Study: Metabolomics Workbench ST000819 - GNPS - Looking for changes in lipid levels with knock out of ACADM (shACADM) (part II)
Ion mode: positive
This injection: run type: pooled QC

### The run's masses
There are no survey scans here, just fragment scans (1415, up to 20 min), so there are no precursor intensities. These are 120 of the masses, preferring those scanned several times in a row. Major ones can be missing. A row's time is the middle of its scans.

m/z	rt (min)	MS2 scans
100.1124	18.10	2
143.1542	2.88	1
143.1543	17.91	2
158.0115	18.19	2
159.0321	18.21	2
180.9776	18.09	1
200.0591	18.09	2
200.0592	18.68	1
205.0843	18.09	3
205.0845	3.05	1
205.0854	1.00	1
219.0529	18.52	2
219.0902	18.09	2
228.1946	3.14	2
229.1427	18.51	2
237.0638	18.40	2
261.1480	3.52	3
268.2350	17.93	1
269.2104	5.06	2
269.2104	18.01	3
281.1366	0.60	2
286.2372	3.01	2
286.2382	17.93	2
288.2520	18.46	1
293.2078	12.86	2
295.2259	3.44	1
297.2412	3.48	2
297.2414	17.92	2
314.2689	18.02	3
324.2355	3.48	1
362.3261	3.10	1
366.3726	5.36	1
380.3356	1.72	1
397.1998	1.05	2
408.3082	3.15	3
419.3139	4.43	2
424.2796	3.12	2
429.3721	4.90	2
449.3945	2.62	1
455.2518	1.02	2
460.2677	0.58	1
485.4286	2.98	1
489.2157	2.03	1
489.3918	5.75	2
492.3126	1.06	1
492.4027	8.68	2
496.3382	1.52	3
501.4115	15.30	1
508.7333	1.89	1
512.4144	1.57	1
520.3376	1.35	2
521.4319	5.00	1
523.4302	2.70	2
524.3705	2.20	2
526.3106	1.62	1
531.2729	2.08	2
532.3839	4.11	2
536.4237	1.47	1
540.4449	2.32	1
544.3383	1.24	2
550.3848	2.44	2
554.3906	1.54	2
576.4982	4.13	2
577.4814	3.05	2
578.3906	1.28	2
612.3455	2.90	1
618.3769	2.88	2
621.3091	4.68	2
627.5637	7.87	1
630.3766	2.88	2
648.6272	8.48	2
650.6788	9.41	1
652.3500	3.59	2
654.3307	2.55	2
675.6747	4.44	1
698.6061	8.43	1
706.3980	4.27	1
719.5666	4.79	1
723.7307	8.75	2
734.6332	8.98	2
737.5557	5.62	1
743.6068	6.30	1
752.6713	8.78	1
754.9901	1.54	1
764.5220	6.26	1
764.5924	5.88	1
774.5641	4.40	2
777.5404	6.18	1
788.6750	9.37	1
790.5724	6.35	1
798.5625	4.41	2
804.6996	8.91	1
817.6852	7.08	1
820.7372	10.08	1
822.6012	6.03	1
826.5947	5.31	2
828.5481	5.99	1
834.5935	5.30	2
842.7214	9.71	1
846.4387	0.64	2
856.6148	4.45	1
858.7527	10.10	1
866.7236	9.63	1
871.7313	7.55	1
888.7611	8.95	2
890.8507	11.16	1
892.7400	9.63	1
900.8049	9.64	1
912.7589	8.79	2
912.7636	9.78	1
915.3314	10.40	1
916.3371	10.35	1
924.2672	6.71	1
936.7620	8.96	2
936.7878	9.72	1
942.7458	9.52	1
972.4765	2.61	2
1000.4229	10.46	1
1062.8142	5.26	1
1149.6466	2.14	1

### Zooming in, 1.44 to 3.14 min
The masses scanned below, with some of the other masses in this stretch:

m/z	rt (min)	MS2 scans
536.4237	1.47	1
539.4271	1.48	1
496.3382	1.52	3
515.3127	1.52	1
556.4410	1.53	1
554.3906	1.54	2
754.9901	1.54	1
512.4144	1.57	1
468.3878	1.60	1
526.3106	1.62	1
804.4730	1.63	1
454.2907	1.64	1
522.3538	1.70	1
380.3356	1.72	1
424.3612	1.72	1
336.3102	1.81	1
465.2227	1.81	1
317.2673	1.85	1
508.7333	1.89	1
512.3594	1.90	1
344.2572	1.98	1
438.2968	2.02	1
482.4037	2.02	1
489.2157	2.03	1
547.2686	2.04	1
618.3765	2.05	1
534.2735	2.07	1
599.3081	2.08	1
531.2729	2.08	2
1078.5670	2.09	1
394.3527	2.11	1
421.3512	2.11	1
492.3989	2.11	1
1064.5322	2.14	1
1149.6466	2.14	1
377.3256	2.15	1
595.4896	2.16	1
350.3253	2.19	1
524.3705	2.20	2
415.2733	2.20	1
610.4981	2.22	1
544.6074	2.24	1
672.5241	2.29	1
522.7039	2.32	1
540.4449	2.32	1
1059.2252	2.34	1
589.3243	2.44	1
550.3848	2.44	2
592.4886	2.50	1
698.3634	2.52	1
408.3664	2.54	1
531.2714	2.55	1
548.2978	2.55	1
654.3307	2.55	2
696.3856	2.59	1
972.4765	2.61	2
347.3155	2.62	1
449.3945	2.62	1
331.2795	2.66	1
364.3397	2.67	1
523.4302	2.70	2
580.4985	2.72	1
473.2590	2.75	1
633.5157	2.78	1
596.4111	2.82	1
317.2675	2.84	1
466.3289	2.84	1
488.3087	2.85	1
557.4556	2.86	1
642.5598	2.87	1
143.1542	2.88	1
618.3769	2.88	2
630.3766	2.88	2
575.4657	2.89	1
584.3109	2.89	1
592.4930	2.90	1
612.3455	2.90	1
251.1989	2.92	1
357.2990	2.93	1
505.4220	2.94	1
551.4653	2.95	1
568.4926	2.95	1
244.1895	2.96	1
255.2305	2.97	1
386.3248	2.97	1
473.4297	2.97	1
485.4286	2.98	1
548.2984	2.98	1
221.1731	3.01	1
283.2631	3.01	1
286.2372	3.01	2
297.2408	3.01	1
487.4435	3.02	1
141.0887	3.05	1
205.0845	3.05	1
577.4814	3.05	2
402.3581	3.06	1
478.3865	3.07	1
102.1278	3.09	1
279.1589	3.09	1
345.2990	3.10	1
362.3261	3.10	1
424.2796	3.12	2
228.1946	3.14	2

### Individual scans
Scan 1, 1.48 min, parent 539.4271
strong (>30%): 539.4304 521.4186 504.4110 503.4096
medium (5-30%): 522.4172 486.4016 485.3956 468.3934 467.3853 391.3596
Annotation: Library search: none. No formula scored well. Neutral losses: H2O to 521.4186, 2 H2O to 503.4096, 3 H2O to 485.3956.

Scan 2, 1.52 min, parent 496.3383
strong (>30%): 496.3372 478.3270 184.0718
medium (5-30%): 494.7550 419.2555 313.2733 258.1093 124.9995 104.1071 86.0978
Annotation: Fragments are those of a lysophosphatidylcholine. Mass fits LPC 16:0, C24H50NO7P, as [M+H]+. The spectrum gives chain length, not branching or attachment site.
Peak formulas, by exact mass: 104.1071: C5H14NO+; 124.9995: C2H6O4P+; 258.1093: C8H21NO6P+; 313.2733: C19H37O3+ (loss of C5H14NO4P); 419.2555: C21H40O6P+; 478.3270: C24H49NO6P+ (loss of H2O); 496.3372: C24H51NO7P+ precursor

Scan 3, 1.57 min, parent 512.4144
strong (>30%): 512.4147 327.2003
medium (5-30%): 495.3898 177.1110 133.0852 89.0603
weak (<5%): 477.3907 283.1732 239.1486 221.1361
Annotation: Likely formula C26H54O8 ([M+NH4]+, ion C26H58NO8+). Likely class: Organooxygen compounds.
Peak formulas, by exact mass: 89.0603: C4H9O2+; 133.0852: C6H13O3+; 327.2003: C14H31O8+ (loss of C12H27N); 495.3898: C26H55O8+ (loss of NH3); 512.4147: C26H58NO8+ precursor
Structure candidates for C26H54O8 [M+NH4]+, most likely first: Dodecylheptaglycol, CCCCCCCCCCCCOCCOCCOCCOCCOCCOCCOCCO (18%); CCCCCCCCCCC(C)OCCOCCOCCOCCOCCOCCOCCO (in silico) (7%); CCCCCCCC(CCCC)OCCOCCOCCOCCOCCOCCOCCO (6%); something else (69%)

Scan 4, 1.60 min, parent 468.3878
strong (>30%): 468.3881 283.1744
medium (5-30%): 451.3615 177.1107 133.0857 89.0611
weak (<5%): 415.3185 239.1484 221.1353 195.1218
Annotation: Likely formula C24H50O7 ([M+NH4]+, ion C24H54NO7+). Likely class: Organooxygen compounds.
Peak formulas, by exact mass: 283.1744: C12H27O7+ (loss of C12H27N); 451.3615: C24H51O7+ (loss of NH3); 468.3881: C24H54NO7+ precursor
Structure candidates for C24H50O7 [M+NH4]+, most likely first: Hexaethylene glycol monododecyl ether, CCCCCCCCCCCCOCCOCCOCCOCCOCCOCCO (45%); CCCCCCCCCCC(C)OCCOCCOCCOCCOCCOCCO (in silico) (4%); CCCCCCCC(CCCC)OCCOCCOCCOCCOCCOCCO (3%); something else (48%)

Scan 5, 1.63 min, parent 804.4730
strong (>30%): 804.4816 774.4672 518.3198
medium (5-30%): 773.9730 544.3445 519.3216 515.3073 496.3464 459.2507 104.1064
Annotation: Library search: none. No formula scored well. Neutral losses: CH2O to 774.4672. Small ions: 104.1064 C5H14NO+. Often a marker: 104.1064 (choline); isomers are possible.

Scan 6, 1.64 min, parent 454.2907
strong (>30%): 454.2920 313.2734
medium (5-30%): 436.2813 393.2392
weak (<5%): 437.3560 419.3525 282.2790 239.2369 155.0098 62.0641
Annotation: Lipid: LPE 16:0 (C21H44NO7P, [M+H]+). The spectrum gives chain length, not branching or attachment site.
Peak formulas, by exact mass: 282.2790: C18H36NO+ (loss of C3H9O6P); 313.2734: C19H37O3+ (loss of C2H8NO4P); 393.2392: C19H38O6P+ (loss of C2H7NO); 436.2813: C21H43NO6P+ (loss of H2O); 454.2920: C21H45NO7P+ precursor

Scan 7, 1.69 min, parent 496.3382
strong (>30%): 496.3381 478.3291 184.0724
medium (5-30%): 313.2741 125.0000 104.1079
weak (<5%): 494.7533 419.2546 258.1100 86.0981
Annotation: lysophosphatidylcholine; LPC 16:0; C24H50NO7P; [M+H]+.
Peak formulas, by exact mass: 104.1079: C5H14NO+; 125.0000: C2H6O4P+; 184.0724: C5H15NO4P+; 258.1100: C8H21NO6P+; 313.2741: C19H37O3+ (loss of C5H14NO4P); 419.2546: C21H40O6P+; 478.3291: C24H49NO6P+ (loss of H2O); 496.3381: C24H51NO7P+ precursor

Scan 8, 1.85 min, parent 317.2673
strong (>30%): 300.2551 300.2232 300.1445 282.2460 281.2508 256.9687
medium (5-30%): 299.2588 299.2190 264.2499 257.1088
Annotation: Ion formula probably C18H37O4+.

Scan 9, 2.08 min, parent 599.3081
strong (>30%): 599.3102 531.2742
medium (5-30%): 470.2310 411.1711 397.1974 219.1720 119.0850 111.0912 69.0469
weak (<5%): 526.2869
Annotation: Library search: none. No formula scored well. Small ions: 119.0850 C9H11+, 111.0912 C6H11N2+.

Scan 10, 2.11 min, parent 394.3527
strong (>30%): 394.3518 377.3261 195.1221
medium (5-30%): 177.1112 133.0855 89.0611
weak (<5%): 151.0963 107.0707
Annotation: Likely formula C21H44O5 ([M+NH4]+, ion C21H48NO5+). Likely class: Organooxygen compounds.
Peak formulas, by exact mass: 151.0963: C6H15O4+; 195.1221: C8H19O5+ (loss of C13H29N); 377.3261: C21H45O5+ (loss of NH3); 394.3518: C21H48NO5+ precursor
Structure candidates for C21H44O5 [M+NH4]+, most likely first: 2-[2-[2-(2-tridecoxyethoxy)ethoxy]ethoxy]ethanol, CCCCCCCCCCCCCOCCOCCOCCOCCO (26%); 2-[2-[2-[2-(11-methyldodecoxy)ethoxy]ethoxy]ethoxy]ethanol, CC(C)CCCCCCCCCCOCCOCCOCCOCCO (3%); something else (71%)

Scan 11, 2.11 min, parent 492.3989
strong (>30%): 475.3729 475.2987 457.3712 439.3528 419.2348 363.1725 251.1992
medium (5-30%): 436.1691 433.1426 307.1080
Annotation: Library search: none. No formula scored well. Neutral losses: NH3 to 475.3729.

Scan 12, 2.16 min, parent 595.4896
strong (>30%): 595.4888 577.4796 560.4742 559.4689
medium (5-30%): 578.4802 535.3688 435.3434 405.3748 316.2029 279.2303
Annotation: Ion formula probably C36H67O6+. Another ion of the same compound would help confirm this.

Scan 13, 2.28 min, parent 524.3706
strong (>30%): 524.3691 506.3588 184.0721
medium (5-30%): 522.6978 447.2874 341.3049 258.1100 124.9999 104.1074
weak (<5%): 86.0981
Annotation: Lipid: LPC 18:0 (C26H54NO7P, [M+H]+).
Peak formulas, by exact mass: 104.1074: C5H14NO+; 124.9999: C2H6O4P+; 258.1100: C8H21NO6P+; 341.3049: C21H41O3+ (loss of C5H14NO4P); 447.2874: C23H44O6P+; 506.3588: C26H53NO6P+ (loss of H2O); 524.3691: C26H55NO7P+ precursor

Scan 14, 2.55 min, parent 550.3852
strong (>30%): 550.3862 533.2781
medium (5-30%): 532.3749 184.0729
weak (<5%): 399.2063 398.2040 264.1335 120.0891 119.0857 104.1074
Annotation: Fragments are those of a lysophosphatidylcholine. Mass fits LPC 20:1, C28H56NO7P, as [M+H]+.
Peak formulas, by exact mass: 104.1074: C5H14NO+; 119.0857: C9H11+; 184.0729: C5H15NO4P+; 532.3749: C28H55NO6P+ (loss of H2O); 550.3862: C28H57NO7P+ precursor

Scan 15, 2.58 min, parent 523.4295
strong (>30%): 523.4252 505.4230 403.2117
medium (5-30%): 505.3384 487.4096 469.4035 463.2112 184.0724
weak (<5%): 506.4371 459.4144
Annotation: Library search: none. No formula scored well. Neutral losses: 2 H2O to 487.4096.

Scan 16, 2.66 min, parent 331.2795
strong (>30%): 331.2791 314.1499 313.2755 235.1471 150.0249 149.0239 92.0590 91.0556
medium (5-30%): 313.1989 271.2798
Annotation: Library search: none. No formula scored well.

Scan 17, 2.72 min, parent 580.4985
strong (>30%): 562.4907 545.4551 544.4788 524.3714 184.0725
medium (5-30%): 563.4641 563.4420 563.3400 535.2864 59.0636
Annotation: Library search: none. No formula scored well. Neutral losses: H2O to 562.4907, 2 H2O to 544.4788.

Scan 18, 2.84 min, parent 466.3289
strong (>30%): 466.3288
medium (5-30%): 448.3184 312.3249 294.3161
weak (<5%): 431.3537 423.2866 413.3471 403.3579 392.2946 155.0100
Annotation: Likely formula C23H48NO6P ([M+H]+, ion C23H49NO6P+). Likely class: Glycerophospholipids.
Peak formulas, by exact mass: 294.3161: C20H40N+ (loss of C3H9O6P); 312.3249: C20H42NO+ (loss of C3H7O5P); 392.2946: C20H43NO4P+ (loss of C3H6O2); 423.2866: C21H44O6P+ (loss of C2H5N); 448.3184: C23H47NO5P+ (loss of H2O); 466.3288: C23H49NO6P+ precursor

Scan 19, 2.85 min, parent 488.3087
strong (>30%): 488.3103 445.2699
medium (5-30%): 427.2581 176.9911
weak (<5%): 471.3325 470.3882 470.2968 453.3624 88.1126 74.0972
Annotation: Elutes with scan 18, and together they fit one molecule, C23H48NO6P, as [M+H]+ there and [M+Na]+ here. A weak lead: LPE O-18:1, C23H48NO6P, [M+Na]+.
Peak formulas, by exact mass: 427.2581: C21H41NaO5P+ (loss of C2H7NO); 445.2699: C21H43NaO6P+ (loss of C2H5N); 488.3103: C23H48NNaO6P+ precursor

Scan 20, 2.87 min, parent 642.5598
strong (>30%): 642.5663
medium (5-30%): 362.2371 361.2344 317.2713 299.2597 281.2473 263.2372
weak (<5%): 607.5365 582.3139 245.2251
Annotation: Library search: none. No formula scored well.

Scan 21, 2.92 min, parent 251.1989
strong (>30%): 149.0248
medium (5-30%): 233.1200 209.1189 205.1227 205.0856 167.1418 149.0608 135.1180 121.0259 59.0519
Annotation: Ion formula probably C16H27O2+. Possibly formed in the source.

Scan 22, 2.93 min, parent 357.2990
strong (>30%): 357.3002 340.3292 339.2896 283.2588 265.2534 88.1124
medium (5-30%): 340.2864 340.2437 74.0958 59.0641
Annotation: Likely formula C21H40O4 ([M+H]+, ion C21H41O4+).

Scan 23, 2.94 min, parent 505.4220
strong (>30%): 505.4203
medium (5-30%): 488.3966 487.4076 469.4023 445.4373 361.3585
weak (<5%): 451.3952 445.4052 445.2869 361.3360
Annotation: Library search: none. No formula scored well. Neutral losses: NH3 to 488.3966, 2 H2O to 469.4023.

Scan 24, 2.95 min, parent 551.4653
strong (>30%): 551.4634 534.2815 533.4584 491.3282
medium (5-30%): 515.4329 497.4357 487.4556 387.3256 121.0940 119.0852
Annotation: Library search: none. No formula scored well. Neutral losses: H2O to 533.4584, 3 H2O to 497.4357. Small ions: 119.0852 C9H11+.

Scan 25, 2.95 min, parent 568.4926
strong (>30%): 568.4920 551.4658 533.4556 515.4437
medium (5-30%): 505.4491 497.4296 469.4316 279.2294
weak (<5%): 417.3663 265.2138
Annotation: Ion formula probably C34H66NO5+.
Peak formulas, by exact mass: 515.4437: C34H59O3+ (loss of 2 H2O + NH3); 533.4556: C34H61O4+ (loss of H2O + NH3); 551.4658: C34H63O5+ (loss of NH3); 568.4920: C34H66NO5+ precursor

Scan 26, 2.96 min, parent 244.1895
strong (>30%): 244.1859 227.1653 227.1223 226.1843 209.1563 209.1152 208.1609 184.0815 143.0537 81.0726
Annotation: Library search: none. No formula scored well.

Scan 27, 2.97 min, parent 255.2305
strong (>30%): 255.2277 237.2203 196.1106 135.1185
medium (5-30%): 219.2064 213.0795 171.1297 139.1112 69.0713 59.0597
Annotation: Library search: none. No formula scored well. Neutral losses: H2O to 237.2203.

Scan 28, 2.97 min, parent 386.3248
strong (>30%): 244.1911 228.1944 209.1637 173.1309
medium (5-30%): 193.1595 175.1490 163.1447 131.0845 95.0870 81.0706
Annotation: Ion formula probably C22H44NO4+. A better scan would help confirm this.

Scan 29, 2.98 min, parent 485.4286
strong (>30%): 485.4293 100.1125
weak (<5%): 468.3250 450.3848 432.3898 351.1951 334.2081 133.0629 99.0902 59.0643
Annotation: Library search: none. Formula candidates: C28H57N2O4+ 0.18. Small ions: 100.1125 C6H14N+.

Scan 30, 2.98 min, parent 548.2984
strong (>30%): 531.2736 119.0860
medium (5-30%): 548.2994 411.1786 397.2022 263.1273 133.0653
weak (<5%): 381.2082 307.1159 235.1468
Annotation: Likely formula C33H38O6 ([M+NH4]+, ion C33H42NO6+).
Peak formulas, by exact mass: 119.0860: C9H11+; 133.0653: C9H9O+; 263.1273: C15H19O4+; 397.2022: C24H29O5+ (loss of C9H13NO); 411.1786: C24H27O6+ (loss of C9H15N); 531.2736: C33H39O6+ (loss of NH3); 548.2994: C33H42NO6+ precursor

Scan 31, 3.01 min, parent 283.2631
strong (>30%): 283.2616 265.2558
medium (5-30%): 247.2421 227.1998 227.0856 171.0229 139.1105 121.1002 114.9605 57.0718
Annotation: The ion is C18H35O2+.

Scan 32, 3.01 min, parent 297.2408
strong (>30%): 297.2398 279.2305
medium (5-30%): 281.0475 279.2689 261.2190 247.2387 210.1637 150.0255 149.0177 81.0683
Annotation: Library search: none. No formula scored well. Neutral losses: H2O to 279.2305.

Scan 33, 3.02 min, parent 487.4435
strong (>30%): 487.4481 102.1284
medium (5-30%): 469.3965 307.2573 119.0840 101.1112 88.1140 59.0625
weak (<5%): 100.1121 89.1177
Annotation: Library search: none. No formula scored well. Small ions: 102.1284 C6H16N+, 100.1121 C6H14N+.

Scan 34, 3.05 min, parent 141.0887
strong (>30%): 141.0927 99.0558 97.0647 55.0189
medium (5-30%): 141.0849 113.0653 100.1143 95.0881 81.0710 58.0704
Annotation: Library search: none. No formula scored well. Small ions: 99.0558 C4H7N2O+.

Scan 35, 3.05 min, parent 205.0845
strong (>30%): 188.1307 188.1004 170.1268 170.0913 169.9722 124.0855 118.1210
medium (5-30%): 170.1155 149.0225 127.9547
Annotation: Ion formula probably C12H13O3+. This spectrum alone may not be enough to confirm it.

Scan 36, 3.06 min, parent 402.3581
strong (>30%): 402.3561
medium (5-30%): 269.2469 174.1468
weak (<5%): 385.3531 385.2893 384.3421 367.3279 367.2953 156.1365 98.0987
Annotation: Ion formula probably C23H48NO4+.

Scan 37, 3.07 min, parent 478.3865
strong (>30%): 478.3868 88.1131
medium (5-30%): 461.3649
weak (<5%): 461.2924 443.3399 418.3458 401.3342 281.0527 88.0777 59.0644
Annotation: Ion formula probably C29H52NO4+. A better scan would help confirm this.
Peak formulas, by exact mass: 88.1131: C5H14N+; 461.3649: C29H49O4+ (loss of NH3); 478.3868: C29H52NO4+ precursor

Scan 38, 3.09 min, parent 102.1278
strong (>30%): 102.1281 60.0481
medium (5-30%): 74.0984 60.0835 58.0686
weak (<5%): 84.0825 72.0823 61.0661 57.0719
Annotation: Ion formula probably C6H16N+.

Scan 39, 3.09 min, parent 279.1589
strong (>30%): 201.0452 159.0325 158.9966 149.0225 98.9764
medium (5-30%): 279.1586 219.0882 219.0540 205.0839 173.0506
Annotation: Reads as calcium adduct ion (CaC10H27N2O4+).

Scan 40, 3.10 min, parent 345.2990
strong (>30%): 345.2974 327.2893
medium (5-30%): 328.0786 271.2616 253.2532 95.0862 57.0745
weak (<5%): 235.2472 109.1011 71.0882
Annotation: Ion formula probably C20H41O4+. A better scan would help confirm this.
Peak formulas, by exact mass: 95.0862: C7H11+; 109.1011: C8H13+; 253.2532: C17H33O+ (loss of C3H8O3); 327.2893: C20H39O3+ (loss of H2O); 345.2974: C20H41O4+ precursor

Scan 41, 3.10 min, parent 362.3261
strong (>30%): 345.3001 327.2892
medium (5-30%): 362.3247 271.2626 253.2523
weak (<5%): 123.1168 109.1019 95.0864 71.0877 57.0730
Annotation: Probably MG 17:0, C20H40O4, as [M+NH4]+.
Peak formulas, by exact mass: 253.2523: C17H33O+; 271.2626: C17H35O2+ (loss of C3H9NO2); 327.2892: C20H39O3+ (loss of H2O + NH3); 345.3001: C20H41O4+ (loss of NH3); 362.3247: C20H44NO4+ precursor

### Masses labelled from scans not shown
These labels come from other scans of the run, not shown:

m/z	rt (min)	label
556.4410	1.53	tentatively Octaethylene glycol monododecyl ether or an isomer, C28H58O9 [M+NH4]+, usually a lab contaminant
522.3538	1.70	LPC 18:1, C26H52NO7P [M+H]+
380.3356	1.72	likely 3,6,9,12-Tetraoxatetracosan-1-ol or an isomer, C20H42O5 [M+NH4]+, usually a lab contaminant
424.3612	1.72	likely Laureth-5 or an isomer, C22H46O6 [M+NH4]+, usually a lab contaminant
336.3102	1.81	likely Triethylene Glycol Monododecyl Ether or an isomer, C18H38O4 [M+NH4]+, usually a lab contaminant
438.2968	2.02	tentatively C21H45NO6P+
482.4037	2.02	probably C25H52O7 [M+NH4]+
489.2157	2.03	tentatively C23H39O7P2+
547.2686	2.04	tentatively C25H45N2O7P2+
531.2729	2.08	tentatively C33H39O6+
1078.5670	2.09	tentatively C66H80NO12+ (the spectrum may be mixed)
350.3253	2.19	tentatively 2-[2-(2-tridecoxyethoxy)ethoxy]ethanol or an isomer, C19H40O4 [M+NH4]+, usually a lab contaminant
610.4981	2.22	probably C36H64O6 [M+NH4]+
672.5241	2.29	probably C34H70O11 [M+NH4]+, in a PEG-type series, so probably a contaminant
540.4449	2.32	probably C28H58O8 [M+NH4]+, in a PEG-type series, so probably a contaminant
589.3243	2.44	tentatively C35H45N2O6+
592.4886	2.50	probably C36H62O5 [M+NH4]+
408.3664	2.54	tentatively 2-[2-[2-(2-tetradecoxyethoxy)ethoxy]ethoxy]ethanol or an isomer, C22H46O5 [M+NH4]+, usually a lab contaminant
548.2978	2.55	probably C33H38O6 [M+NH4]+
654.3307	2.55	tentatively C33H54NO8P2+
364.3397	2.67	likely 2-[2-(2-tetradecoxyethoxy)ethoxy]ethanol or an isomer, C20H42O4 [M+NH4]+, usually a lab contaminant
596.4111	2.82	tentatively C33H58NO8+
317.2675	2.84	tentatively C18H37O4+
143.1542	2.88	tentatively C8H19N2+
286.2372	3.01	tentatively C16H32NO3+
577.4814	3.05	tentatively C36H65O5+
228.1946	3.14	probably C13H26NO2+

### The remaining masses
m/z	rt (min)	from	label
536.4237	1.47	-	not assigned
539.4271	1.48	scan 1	not assigned
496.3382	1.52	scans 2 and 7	LPC 16:0, C24H50NO7P [M+H]+
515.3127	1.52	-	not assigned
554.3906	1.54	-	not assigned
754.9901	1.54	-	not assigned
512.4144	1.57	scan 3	probably C26H54O8 [M+NH4]+, in a PEG-type series, so probably a contaminant
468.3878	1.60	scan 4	probably C24H50O7 [M+NH4]+, in a PEG-type series, so probably a contaminant
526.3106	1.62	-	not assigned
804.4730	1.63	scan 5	not assigned
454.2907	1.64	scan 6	LPE 16:0, C21H44NO7P [M+H]+
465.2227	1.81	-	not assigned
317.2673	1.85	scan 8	tentatively C18H37O4+
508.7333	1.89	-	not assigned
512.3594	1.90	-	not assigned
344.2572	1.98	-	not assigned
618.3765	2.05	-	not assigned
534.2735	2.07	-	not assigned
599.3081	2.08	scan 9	not assigned
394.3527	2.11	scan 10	probably C21H44O5 [M+NH4]+
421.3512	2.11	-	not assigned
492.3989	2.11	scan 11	not assigned
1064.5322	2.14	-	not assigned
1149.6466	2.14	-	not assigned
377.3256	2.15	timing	probably [M+H]+ of the molecule that gives 394.3527 (C21H44O5)
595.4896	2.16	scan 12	tentatively C36H67O6+
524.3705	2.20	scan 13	LPC 18:0, C26H54NO7P [M+H]+
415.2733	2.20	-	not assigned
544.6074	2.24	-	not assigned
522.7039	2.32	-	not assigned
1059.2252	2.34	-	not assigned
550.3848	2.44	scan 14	LPC 20:1, C28H56NO7P [M+H]+
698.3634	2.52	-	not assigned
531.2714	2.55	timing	probably [M+H]+ of the molecule that gives 548.2978 (C33H38O6)
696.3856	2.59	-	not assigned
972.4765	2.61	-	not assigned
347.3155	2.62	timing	probably [M+H]+ of the molecule that gives 364.3397 (likely 2-[2-(2-tetradecoxyethoxy)ethoxy]ethanol or an isomer), usually a lab contaminant
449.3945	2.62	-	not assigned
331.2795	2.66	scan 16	not assigned
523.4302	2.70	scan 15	not assigned
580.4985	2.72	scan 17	not assigned
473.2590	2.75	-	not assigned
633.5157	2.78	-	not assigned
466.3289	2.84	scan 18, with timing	probably [M+H]+ of the molecule that gives 488.3087 (tentatively LPE O-18:1)
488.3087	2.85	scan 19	tentatively LPE O-18:1, C23H48NO6P [M+Na]+
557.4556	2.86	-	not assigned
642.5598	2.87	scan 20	not assigned
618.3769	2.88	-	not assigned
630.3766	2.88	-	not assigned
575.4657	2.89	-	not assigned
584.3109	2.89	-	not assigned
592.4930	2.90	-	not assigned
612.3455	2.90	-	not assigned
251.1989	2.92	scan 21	tentatively C16H27O2+
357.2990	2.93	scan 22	probably C21H40O4 [M+H]+
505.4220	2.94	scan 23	not assigned
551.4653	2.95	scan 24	not assigned
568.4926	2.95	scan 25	tentatively C34H66NO5+
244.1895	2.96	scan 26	not assigned
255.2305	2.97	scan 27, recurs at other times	not assigned (perhaps background, or a peak's tail)
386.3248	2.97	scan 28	tentatively C22H44NO4+
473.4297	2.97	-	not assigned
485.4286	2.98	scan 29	not assigned
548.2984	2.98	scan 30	probably C33H38O6 [M+NH4]+
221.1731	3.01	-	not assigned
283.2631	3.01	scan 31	probably C18H35O2+
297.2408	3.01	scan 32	not assigned
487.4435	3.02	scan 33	not assigned
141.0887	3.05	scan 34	not assigned
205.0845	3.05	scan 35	tentatively C12H13O3+
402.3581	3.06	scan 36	tentatively C23H48NO4+
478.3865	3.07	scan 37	tentatively C29H52NO4+
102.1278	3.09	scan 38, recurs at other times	tentatively C6H16N+ (perhaps background, or a peak's tail)
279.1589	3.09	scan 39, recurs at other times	probably a calcium adduct ion (perhaps background, or a peak's tail)
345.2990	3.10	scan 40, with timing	probably [M+H]+ of the molecule that gives 362.3261 (likely MG 17:0)
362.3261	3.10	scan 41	likely MG 17:0, C20H40O4 [M+NH4]+
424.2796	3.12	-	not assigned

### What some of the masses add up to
- At 2.11 min, 2 masses probably come from one molecule, C21H44O5: 394.3527 [M+NH4]+ and 377.3256 [M+H]+.
- At 2.55 min, 2 masses probably come from one molecule, C33H38O6: 548.2978 [M+NH4]+ and 531.2714 [M+H]+.
- At 2.67 min, 2 masses probably come from one molecule, likely 2-[2-(2-tetradecoxyethoxy)ethoxy]ethanol or an isomer (C20H42O4), usually a lab contaminant: 364.3397 [M+NH4]+ and 347.3155 [M+H]+.
- At 2.85 min, 2 masses probably come from one molecule, tentatively LPE O-18:1 (C23H48NO6P): 488.3087 [M+Na]+ and 466.3289 [M+H]+.
- At 3.10 min, 2 masses probably come from one molecule, likely MG 17:0 (C20H40O4): 362.3261 [M+NH4]+ and 345.2990 [M+H]+.